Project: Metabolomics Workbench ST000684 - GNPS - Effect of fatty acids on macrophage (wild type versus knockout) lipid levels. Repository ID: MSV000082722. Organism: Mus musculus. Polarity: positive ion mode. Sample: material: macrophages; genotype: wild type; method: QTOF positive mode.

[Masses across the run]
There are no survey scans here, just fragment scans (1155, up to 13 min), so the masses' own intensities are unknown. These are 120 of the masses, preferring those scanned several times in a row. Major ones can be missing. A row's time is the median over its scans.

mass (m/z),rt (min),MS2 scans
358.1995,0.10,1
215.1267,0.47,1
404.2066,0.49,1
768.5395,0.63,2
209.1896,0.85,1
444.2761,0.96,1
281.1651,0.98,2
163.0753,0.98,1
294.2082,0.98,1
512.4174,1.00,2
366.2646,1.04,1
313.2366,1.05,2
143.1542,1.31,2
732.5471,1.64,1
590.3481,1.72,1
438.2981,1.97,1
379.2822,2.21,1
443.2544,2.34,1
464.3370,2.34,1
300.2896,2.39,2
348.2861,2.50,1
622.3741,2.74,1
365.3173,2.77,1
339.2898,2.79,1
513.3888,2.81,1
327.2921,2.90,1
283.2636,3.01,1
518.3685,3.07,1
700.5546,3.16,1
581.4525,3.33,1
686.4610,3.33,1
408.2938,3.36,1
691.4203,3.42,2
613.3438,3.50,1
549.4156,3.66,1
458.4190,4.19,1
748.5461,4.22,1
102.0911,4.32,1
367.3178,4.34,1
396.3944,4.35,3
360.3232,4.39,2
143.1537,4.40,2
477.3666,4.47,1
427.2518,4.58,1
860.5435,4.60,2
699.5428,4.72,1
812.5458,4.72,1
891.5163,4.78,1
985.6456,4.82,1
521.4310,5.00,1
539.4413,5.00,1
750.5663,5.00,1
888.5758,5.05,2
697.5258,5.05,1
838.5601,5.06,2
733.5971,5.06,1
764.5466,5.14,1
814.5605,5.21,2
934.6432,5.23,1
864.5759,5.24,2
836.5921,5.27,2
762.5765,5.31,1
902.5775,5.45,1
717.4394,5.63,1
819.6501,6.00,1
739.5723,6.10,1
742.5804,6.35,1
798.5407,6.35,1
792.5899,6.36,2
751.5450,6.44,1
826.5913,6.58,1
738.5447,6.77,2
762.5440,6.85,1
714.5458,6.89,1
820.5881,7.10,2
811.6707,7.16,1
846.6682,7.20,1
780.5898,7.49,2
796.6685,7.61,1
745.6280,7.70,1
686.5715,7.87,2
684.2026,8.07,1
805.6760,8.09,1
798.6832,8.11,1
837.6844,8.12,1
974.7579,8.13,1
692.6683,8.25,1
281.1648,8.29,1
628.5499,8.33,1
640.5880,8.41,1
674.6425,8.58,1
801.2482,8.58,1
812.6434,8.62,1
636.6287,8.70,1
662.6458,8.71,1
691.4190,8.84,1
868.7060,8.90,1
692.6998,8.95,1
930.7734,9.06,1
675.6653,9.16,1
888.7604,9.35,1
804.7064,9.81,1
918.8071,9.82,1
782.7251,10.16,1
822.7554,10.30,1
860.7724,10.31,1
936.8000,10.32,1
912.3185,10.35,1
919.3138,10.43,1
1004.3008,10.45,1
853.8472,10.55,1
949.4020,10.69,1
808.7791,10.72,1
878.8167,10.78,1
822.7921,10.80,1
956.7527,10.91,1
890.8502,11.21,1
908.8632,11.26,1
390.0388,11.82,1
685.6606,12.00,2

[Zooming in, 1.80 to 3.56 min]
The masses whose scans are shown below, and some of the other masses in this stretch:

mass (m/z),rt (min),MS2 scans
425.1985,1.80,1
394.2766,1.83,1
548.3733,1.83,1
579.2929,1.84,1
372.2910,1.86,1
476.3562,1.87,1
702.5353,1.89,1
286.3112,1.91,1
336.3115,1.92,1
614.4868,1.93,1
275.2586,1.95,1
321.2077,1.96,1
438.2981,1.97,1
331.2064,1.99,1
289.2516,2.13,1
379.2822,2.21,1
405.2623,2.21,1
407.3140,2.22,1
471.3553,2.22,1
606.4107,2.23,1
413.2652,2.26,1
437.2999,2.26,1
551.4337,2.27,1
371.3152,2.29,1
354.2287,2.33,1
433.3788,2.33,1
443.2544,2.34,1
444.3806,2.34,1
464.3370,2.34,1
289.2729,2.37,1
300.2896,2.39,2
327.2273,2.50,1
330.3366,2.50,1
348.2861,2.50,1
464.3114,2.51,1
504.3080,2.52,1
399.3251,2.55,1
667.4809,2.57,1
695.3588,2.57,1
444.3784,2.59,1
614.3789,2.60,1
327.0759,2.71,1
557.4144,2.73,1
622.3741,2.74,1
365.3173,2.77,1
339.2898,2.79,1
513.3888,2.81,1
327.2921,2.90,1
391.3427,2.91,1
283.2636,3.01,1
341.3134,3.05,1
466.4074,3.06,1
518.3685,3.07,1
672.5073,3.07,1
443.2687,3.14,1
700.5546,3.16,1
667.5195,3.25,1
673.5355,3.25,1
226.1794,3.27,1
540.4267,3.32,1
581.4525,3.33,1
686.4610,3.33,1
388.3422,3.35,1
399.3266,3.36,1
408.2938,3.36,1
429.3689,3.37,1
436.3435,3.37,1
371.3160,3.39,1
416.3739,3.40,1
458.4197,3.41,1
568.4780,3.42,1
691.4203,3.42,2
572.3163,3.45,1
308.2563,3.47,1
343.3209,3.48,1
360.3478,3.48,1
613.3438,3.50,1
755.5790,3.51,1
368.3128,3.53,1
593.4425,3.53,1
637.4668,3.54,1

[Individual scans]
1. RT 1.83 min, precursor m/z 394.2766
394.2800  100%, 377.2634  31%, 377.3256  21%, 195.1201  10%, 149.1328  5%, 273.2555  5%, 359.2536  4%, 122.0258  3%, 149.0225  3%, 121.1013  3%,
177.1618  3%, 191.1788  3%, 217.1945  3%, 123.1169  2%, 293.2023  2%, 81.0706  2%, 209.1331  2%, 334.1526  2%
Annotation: Low-mass fragments fit 149.1328 C11H17+, 123.1169 C9H15+, 121.1013 C9H13+, 81.0706 C6H9+.

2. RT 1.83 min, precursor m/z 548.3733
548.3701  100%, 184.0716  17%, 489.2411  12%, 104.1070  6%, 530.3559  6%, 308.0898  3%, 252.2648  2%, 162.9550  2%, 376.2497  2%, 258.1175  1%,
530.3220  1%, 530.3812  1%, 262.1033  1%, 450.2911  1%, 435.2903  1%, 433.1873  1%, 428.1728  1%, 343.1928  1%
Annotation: Tentative composition C28H55NO7P+. This scan alone may not settle the call.

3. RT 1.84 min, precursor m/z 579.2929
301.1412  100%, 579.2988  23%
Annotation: Composition C32H44NaO8+; not identified further. This scan alone may not settle the call.
Assigned peaks:
- m/z 301.1412 C16H22NaO4+
- m/z 579.2988 C32H44NaO8+ (precursor)

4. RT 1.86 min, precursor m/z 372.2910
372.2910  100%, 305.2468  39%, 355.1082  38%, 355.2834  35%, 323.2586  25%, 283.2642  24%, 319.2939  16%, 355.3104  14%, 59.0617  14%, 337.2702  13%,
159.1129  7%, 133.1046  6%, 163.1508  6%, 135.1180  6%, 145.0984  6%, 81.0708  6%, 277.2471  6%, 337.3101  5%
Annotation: Tentative composition C24H38NO2+. This scan alone may not settle the call.

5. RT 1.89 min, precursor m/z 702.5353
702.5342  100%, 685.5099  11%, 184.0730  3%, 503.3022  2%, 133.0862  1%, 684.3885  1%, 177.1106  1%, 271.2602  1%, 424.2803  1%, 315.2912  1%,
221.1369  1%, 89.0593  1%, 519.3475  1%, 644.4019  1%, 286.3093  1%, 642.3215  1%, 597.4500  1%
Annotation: Likely formula C35H72O12 ([M+NH4]+, ion C35H76NO12+).
Structure candidates for C35H72O12 [M+NH4]+, most likely first:
- 44% CCCCCCCCCCCCCOCCOCCOCCOCCOCCOCCOCCOCCOCCOCCOCCO
- 8% CC(C)CCCCCCCCCCOCCOCCOCCOCCOCCOCCOCCOCCOCCOCCOCCO
- 48% none of these
Assigned peaks:
- m/z 89.0593 C4H9O2+
- m/z 133.0862 C6H13O3+
- m/z 221.1369 C10H21O5+
- m/z 286.3093 C18H40NO+
- m/z 685.5099 C35H73O12+ (loss of NH3)
- m/z 702.5342 C35H76NO12+ (precursor)

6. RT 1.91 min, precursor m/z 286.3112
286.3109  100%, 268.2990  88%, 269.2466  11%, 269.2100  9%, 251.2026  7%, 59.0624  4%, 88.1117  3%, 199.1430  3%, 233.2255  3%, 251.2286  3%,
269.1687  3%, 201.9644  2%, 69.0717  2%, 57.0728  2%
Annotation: Likely formula C18H39NO ([M+H]+, ion C18H40NO+).
Assigned peaks:
- m/z 268.2990 C18H38N+ (loss of H2O)
- m/z 286.3109 C18H40NO+ (precursor)

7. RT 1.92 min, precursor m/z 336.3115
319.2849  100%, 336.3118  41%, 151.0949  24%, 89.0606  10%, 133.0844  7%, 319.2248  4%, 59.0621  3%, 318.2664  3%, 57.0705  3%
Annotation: Likely Triethylene Glycol Monododecyl Ether, CCCCCCCCCCCCOCCOCCOCCO or a close isomer (C18H38O4, [M+NH4]+). Likely class: Organooxygen compounds. This scan alone may not settle the call.
Assigned peaks:
- m/z 319.2849 C18H39O4+ (loss of NH3)
- m/z 336.3118 C18H42NO4+ (precursor)

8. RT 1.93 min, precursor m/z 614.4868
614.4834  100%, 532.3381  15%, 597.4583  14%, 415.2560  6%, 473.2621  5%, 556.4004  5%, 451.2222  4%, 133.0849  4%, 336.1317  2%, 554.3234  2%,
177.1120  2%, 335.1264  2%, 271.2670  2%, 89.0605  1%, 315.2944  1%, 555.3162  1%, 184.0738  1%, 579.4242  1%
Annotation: Tentative composition C31H68NO10+. This scan alone may not settle the call.

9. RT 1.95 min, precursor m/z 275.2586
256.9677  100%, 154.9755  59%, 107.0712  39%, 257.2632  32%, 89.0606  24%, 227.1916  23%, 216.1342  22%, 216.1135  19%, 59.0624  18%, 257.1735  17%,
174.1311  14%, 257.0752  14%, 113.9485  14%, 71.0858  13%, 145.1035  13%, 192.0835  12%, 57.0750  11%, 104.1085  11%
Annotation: Tentative composition C16H35O3+. The call may need more than this one scan.

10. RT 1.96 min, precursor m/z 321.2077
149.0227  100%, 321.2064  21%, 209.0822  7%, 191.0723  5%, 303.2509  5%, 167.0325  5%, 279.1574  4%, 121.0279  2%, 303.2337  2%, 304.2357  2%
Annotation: Formula candidates: C19H29O4+, score 0.32.

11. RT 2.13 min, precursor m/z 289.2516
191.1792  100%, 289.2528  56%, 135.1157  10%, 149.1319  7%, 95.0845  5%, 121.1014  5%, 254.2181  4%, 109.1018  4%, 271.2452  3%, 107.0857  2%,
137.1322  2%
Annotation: Composition C20H33O+; not identified further.
Assigned peaks:
- m/z 95.0845 C7H11+
- m/z 109.1018 C8H13+
- m/z 121.1014 C9H13+
- m/z 149.1319 C11H17+
- m/z 191.1792 C14H23+ (loss of C6H10O)
- m/z 289.2528 C20H33O+ (precursor)

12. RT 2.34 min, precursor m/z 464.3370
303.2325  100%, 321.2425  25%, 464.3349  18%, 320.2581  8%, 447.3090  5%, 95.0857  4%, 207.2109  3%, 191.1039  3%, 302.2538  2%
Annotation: Composition C27H46NO5+; not identified further.
Assigned peaks:
- m/z 95.0857 C7H11+
- m/z 303.2325 C20H31O2+
- m/z 320.2581 C20H34NO2+
- m/z 321.2425 C20H33O3+
- m/z 447.3090 C27H43O5+ (loss of NH3)
- m/z 464.3349 C27H46NO5+ (precursor)

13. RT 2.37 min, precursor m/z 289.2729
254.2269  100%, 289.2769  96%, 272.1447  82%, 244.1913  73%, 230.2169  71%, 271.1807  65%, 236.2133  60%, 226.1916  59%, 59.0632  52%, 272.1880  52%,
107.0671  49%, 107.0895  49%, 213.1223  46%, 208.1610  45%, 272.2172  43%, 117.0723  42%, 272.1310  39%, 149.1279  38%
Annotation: Unknown.

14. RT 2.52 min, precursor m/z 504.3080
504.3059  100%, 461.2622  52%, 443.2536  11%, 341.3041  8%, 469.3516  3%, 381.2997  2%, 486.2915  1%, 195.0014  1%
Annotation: LPE 18:0, C23H48NO7P, [M+Na]+ (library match). The spectrum gives chain length, not branching or attachment site.
Assigned peaks:
- m/z 341.3041 C21H41O3+
- m/z 443.2536 C21H41NaO6P+ (loss of C2H7NO)
- m/z 461.2622 C21H43NaO7P+ (loss of C2H5N)
- m/z 504.3059 C23H48NNaO7P+ (precursor)

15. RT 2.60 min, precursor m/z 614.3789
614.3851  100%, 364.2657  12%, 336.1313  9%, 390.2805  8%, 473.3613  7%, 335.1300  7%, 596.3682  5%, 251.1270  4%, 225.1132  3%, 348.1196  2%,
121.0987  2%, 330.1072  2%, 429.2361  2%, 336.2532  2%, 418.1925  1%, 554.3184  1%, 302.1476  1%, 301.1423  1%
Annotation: PE 27:4, C32H56NO8P, [M+H]+; phosphatidylethanolamine by its class-specific fragments. Only the total of carbons and double bonds is known.
Assigned peaks:
- m/z 225.1132 C12H17O4+
- m/z 251.1270 C14H19O4+
- m/z 336.2532 C20H34NO3+
- m/z 348.1196 C14H23NO7P+
- m/z 473.3613 C30H49O4+
- m/z 596.3682 C32H55NO7P+ (loss of H2O)
- m/z 614.3851 C32H57NO8P+ (precursor)

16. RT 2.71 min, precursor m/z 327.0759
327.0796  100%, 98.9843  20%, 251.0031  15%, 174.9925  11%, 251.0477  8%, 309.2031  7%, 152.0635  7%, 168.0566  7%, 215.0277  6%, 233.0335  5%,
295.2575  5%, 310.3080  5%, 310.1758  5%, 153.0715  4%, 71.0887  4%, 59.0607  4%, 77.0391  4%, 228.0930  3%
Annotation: Low-mass fragments fit 77.0391 C6H5+, 59.0607 C2H7N2+.

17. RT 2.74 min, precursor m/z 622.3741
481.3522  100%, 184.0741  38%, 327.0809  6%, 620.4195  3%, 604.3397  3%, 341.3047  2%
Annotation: Composition C30H57NO10P+; not identified further. Likely class: Glycerophospholipids.
Assigned peaks:
- m/z 184.0741 C5H15NO4P+
- m/z 481.3522 C28H49O6+

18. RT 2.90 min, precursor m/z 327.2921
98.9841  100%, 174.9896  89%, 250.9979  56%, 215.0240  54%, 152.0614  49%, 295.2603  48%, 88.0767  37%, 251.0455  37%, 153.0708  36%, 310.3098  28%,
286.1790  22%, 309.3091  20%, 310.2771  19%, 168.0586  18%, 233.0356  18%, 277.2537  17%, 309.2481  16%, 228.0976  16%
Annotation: No annotation.

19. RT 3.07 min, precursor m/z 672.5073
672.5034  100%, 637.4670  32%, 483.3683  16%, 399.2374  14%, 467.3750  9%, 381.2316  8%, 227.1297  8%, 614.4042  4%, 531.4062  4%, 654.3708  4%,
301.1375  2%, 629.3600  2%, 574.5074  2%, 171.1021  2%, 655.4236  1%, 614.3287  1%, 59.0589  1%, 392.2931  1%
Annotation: Composition C37H70NO9+; not identified further. Likely class: Glycerolipids.
Assigned peaks:
- m/z 171.1021 C9H15O3+
- m/z 227.1297 C15H17NO+•
- m/z 399.2374 C21H35O7+
- m/z 467.3750 C28H51O5+
- m/z 483.3683 C28H51O6+
- m/z 637.4670 C37H65O8+ (loss of H2O + NH3)
- m/z 672.5034 C37H70NO9+ (precursor)

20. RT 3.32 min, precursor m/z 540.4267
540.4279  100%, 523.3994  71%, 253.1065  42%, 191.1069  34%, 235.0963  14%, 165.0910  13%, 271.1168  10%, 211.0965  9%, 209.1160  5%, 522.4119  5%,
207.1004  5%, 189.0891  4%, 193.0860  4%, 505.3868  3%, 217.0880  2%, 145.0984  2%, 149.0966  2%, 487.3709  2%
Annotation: Tentative composition C31H58NO6+.
Assigned peaks:
- m/z 165.0910 C10H13O2+
- m/z 191.1069 C12H15O2+
- m/z 193.0860 C11H13O3+
- m/z 207.1004 C12H15O3+
- m/z 209.1160 C12H17O3+
- m/z 211.0965 C11H15O4+
- m/z 235.0963 C13H15O4+
- m/z 253.1065 C13H17O5+
- m/z 271.1168 C13H19O6+
- m/z 523.3994 C31H55O6+ (loss of NH3)
- m/z 540.4279 C31H58NO6+ (precursor)

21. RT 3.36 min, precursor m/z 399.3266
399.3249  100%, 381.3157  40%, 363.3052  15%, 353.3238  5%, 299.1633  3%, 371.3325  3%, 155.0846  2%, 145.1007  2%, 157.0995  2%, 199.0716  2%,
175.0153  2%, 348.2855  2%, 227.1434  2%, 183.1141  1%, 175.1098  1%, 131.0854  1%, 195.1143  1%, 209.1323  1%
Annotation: Composition C27H43O2+; not identified further. Likely class: Steroids and steroid derivatives.
Structure candidates for C27H42O2 [M+H]+, most likely first:
- 9% CC(C)CCCC(C)C1CCC2C3=CC=C4CC(O)C5OC5C4(C)C3CCC21C
- 4% C=C1C(=CC=C2CCCC3(C)C2CCC3C(C)CCCC(C)C)CC2(O)CC1O2
- 3% CC(C)CCCC(C)C1CC=C2C3=C(CCC21C)C1(C)CCC(O)CC1CC3=O
- 84% none of these
Assigned peaks:
- m/z 145.1007 C11H13+
- m/z 155.0846 C12H11+
- m/z 363.3052 C27H39+ (loss of 2 H2O)
- m/z 371.3325 C26H43O+ (loss of CO)
- m/z 381.3157 C27H41O+ (loss of H2O)
- m/z 399.3249 C27H43O2+ (precursor)

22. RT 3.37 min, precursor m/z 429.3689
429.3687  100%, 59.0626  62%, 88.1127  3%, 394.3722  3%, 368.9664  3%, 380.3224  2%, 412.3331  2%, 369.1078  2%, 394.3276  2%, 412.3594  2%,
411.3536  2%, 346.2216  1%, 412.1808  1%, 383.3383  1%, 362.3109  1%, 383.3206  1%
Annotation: Composition C24H49N2O4+; not identified further. Another ion of the same compound would help confirm this.

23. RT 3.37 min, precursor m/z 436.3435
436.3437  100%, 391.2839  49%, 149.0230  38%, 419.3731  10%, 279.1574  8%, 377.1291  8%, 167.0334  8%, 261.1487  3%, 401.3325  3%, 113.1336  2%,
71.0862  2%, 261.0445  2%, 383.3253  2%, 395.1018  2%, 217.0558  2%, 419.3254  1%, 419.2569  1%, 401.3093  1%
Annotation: Likely formula C26H42O4 ([M+NH4]+, ion C26H46NO4+). Likely class: Benzene and substituted derivatives. This scan alone may not settle the call.
Assigned peaks:
- m/z 71.0862 C5H11+
- m/z 149.0230 C8H5O3+
- m/z 167.0334 C8H7O4+
- m/z 279.1574 C16H23O4+
- m/z 391.2839 C24H39O4+ (loss of C2H7N)
- m/z 436.3437 C26H46NO4+ (precursor)

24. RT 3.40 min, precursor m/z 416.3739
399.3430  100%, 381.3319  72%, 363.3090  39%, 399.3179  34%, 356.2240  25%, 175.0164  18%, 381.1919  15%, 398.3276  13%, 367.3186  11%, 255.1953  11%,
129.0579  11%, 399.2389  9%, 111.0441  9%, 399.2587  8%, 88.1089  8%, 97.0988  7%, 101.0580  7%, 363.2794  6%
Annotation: Tentative composition C24H50NO4+.

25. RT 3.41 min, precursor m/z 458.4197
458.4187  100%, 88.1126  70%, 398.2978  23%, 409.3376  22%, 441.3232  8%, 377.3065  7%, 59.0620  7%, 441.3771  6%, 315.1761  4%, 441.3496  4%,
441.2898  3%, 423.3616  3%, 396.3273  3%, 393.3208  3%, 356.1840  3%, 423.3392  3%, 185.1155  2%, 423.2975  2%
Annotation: Tentative composition C27H56NO4+. This scan alone may not settle the call.
Assigned peaks:
- m/z 88.1126 C5H14N+
- m/z 458.4187 C27H56NO4+ (precursor)

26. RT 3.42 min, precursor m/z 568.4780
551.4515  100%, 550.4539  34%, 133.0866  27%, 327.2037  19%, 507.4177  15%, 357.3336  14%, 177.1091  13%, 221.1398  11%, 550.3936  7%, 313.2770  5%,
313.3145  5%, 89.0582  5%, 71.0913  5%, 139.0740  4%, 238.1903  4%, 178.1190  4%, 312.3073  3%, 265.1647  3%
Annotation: Neutral losses: NH3 to 551.4515. Low-mass fragments fit 133.0866 C6H13O3+. Often a marker: 133.0866 (polyethylene glycol unit); isomers are possible.

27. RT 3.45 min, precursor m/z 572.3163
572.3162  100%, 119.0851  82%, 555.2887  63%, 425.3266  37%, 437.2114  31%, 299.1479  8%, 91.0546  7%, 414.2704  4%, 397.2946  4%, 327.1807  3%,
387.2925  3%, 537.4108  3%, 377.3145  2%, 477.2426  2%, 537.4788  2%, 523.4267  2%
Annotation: Neutral losses: NH3 to 555.2887. Low-mass fragments fit 119.0851 C9H11+, 91.0546 C7H7+. Formula candidates: C27H46N3O10+, score 0.45; C31H46N3O5S+, score 0.29.

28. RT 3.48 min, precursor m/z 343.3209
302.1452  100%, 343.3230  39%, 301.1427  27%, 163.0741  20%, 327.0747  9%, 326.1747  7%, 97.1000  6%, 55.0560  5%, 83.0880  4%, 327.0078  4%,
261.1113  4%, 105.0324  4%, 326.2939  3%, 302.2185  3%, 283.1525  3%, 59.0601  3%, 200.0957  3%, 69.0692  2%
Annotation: Composition C21H43O3+; not identified further. Another ion of the same compound would help confirm this. Some main peaks are unassigned, so the spectrum may be mixed.

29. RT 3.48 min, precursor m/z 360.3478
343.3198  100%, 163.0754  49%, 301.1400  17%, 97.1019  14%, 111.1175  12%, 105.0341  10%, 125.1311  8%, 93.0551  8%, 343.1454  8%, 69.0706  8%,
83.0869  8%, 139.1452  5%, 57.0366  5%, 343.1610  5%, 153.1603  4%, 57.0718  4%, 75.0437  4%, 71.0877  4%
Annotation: Tentatively the lipid MG O-18:1 (C21H42O3, [M+NH4]+).
Assigned peaks:
- m/z 69.0706 C5H9+
- m/z 93.0551 C3H9O3+
- m/z 97.1019 C7H13+
- m/z 111.1175 C8H15+
- m/z 343.3198 C21H43O3+ (loss of NH3)

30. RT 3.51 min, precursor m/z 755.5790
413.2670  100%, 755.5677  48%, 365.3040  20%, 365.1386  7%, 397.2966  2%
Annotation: Formula candidates: C42H79N2O9+, score 0.23; C47H79O7+, score 0.10.

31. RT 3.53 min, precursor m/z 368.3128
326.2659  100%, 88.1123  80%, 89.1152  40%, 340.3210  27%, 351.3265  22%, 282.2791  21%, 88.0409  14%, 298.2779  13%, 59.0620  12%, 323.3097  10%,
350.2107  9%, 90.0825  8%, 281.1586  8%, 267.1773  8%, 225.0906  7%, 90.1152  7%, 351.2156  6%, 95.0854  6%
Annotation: Neutral losses: C3H6 to 326.2659. Low-mass fragments fit 95.0854 C7H11+, 88.1123 C5H14N+.

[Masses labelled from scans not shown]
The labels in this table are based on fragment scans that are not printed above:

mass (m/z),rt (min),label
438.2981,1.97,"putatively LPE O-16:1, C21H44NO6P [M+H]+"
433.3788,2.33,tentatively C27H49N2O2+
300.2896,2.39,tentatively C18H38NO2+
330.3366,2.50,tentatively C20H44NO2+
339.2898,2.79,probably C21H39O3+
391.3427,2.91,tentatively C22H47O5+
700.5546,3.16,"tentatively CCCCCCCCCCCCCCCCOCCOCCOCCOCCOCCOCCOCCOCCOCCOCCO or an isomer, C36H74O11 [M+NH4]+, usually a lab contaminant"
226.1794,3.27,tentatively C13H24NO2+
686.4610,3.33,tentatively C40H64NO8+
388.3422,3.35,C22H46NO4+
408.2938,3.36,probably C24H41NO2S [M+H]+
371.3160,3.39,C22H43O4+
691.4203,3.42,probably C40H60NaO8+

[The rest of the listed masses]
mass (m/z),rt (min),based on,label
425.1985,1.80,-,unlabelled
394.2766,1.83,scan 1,unlabelled
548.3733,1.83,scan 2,tentatively C28H55NO7P+
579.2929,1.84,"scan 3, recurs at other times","probably C32H44NaO8+ (perhaps background, or a peak's tail)"
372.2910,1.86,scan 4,tentatively C24H38NO2+
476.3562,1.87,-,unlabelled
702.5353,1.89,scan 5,probably C35H72O12 [M+NH4]+
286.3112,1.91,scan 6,probably C18H39NO [M+H]+
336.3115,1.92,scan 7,"likely Triethylene Glycol Monododecyl Ether or an isomer, C18H38O4 [M+NH4]+, usually a lab contaminant"
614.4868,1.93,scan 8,tentatively C31H68NO10+
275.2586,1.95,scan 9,tentatively C16H35O3+
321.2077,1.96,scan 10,unlabelled
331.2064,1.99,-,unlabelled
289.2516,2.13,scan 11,C20H33O+
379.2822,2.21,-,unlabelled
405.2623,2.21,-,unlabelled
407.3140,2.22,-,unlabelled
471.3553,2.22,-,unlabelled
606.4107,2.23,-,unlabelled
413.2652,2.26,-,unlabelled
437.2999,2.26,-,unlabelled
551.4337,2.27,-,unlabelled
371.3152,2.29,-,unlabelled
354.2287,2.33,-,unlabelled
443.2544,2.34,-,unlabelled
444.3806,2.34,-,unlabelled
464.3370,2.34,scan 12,C27H46NO5+
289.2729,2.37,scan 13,unlabelled
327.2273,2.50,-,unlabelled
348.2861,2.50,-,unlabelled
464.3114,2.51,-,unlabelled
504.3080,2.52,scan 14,"putatively LPE 18:0, C23H48NO7P [M+Na]+"
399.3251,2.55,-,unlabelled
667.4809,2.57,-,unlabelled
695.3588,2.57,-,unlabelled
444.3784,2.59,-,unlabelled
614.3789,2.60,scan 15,"PE 27:4, C32H56NO8P [M+H]+"
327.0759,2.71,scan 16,unlabelled
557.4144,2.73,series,"probably a PEG-type polymer or detergent, in a series 44.026 Da apart in neutral mass"
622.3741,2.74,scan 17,C30H57NO10P+
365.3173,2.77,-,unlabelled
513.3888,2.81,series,"probably a PEG-type polymer or detergent, in a series 44.026 Da apart in neutral mass"
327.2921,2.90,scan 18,unlabelled
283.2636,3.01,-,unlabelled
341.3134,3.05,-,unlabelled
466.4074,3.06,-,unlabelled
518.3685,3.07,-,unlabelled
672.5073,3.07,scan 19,C37H70NO9+
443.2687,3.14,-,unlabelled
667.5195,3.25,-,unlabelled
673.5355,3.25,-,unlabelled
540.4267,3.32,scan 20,tentatively C31H58NO6+
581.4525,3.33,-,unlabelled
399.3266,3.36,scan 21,C27H43O2+
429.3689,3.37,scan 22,probably C24H49N2O4+
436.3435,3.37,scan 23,probably C26H42O4 [M+NH4]+
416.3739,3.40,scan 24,tentatively C24H50NO4+
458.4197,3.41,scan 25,tentatively C27H56NO4+
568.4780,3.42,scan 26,unlabelled
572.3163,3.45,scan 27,unlabelled
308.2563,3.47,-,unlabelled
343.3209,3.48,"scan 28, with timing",probably [M+H]+ of the molecule that gives 360.3478 (tentatively MG O-18:1)
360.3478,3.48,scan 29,"tentatively MG O-18:1, C21H42O3 [M+NH4]+"
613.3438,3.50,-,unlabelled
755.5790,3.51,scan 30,unlabelled
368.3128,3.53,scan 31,unlabelled
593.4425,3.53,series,"probably a PEG-type polymer or detergent, in a series 44.026 Da apart in neutral mass"
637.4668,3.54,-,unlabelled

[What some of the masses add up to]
- At 3.48 min, 2 masses probably come from one molecule, tentatively MG O-18:1 (C21H42O3): 360.3478 [M+NH4]+ and 343.3209 [M+H]+.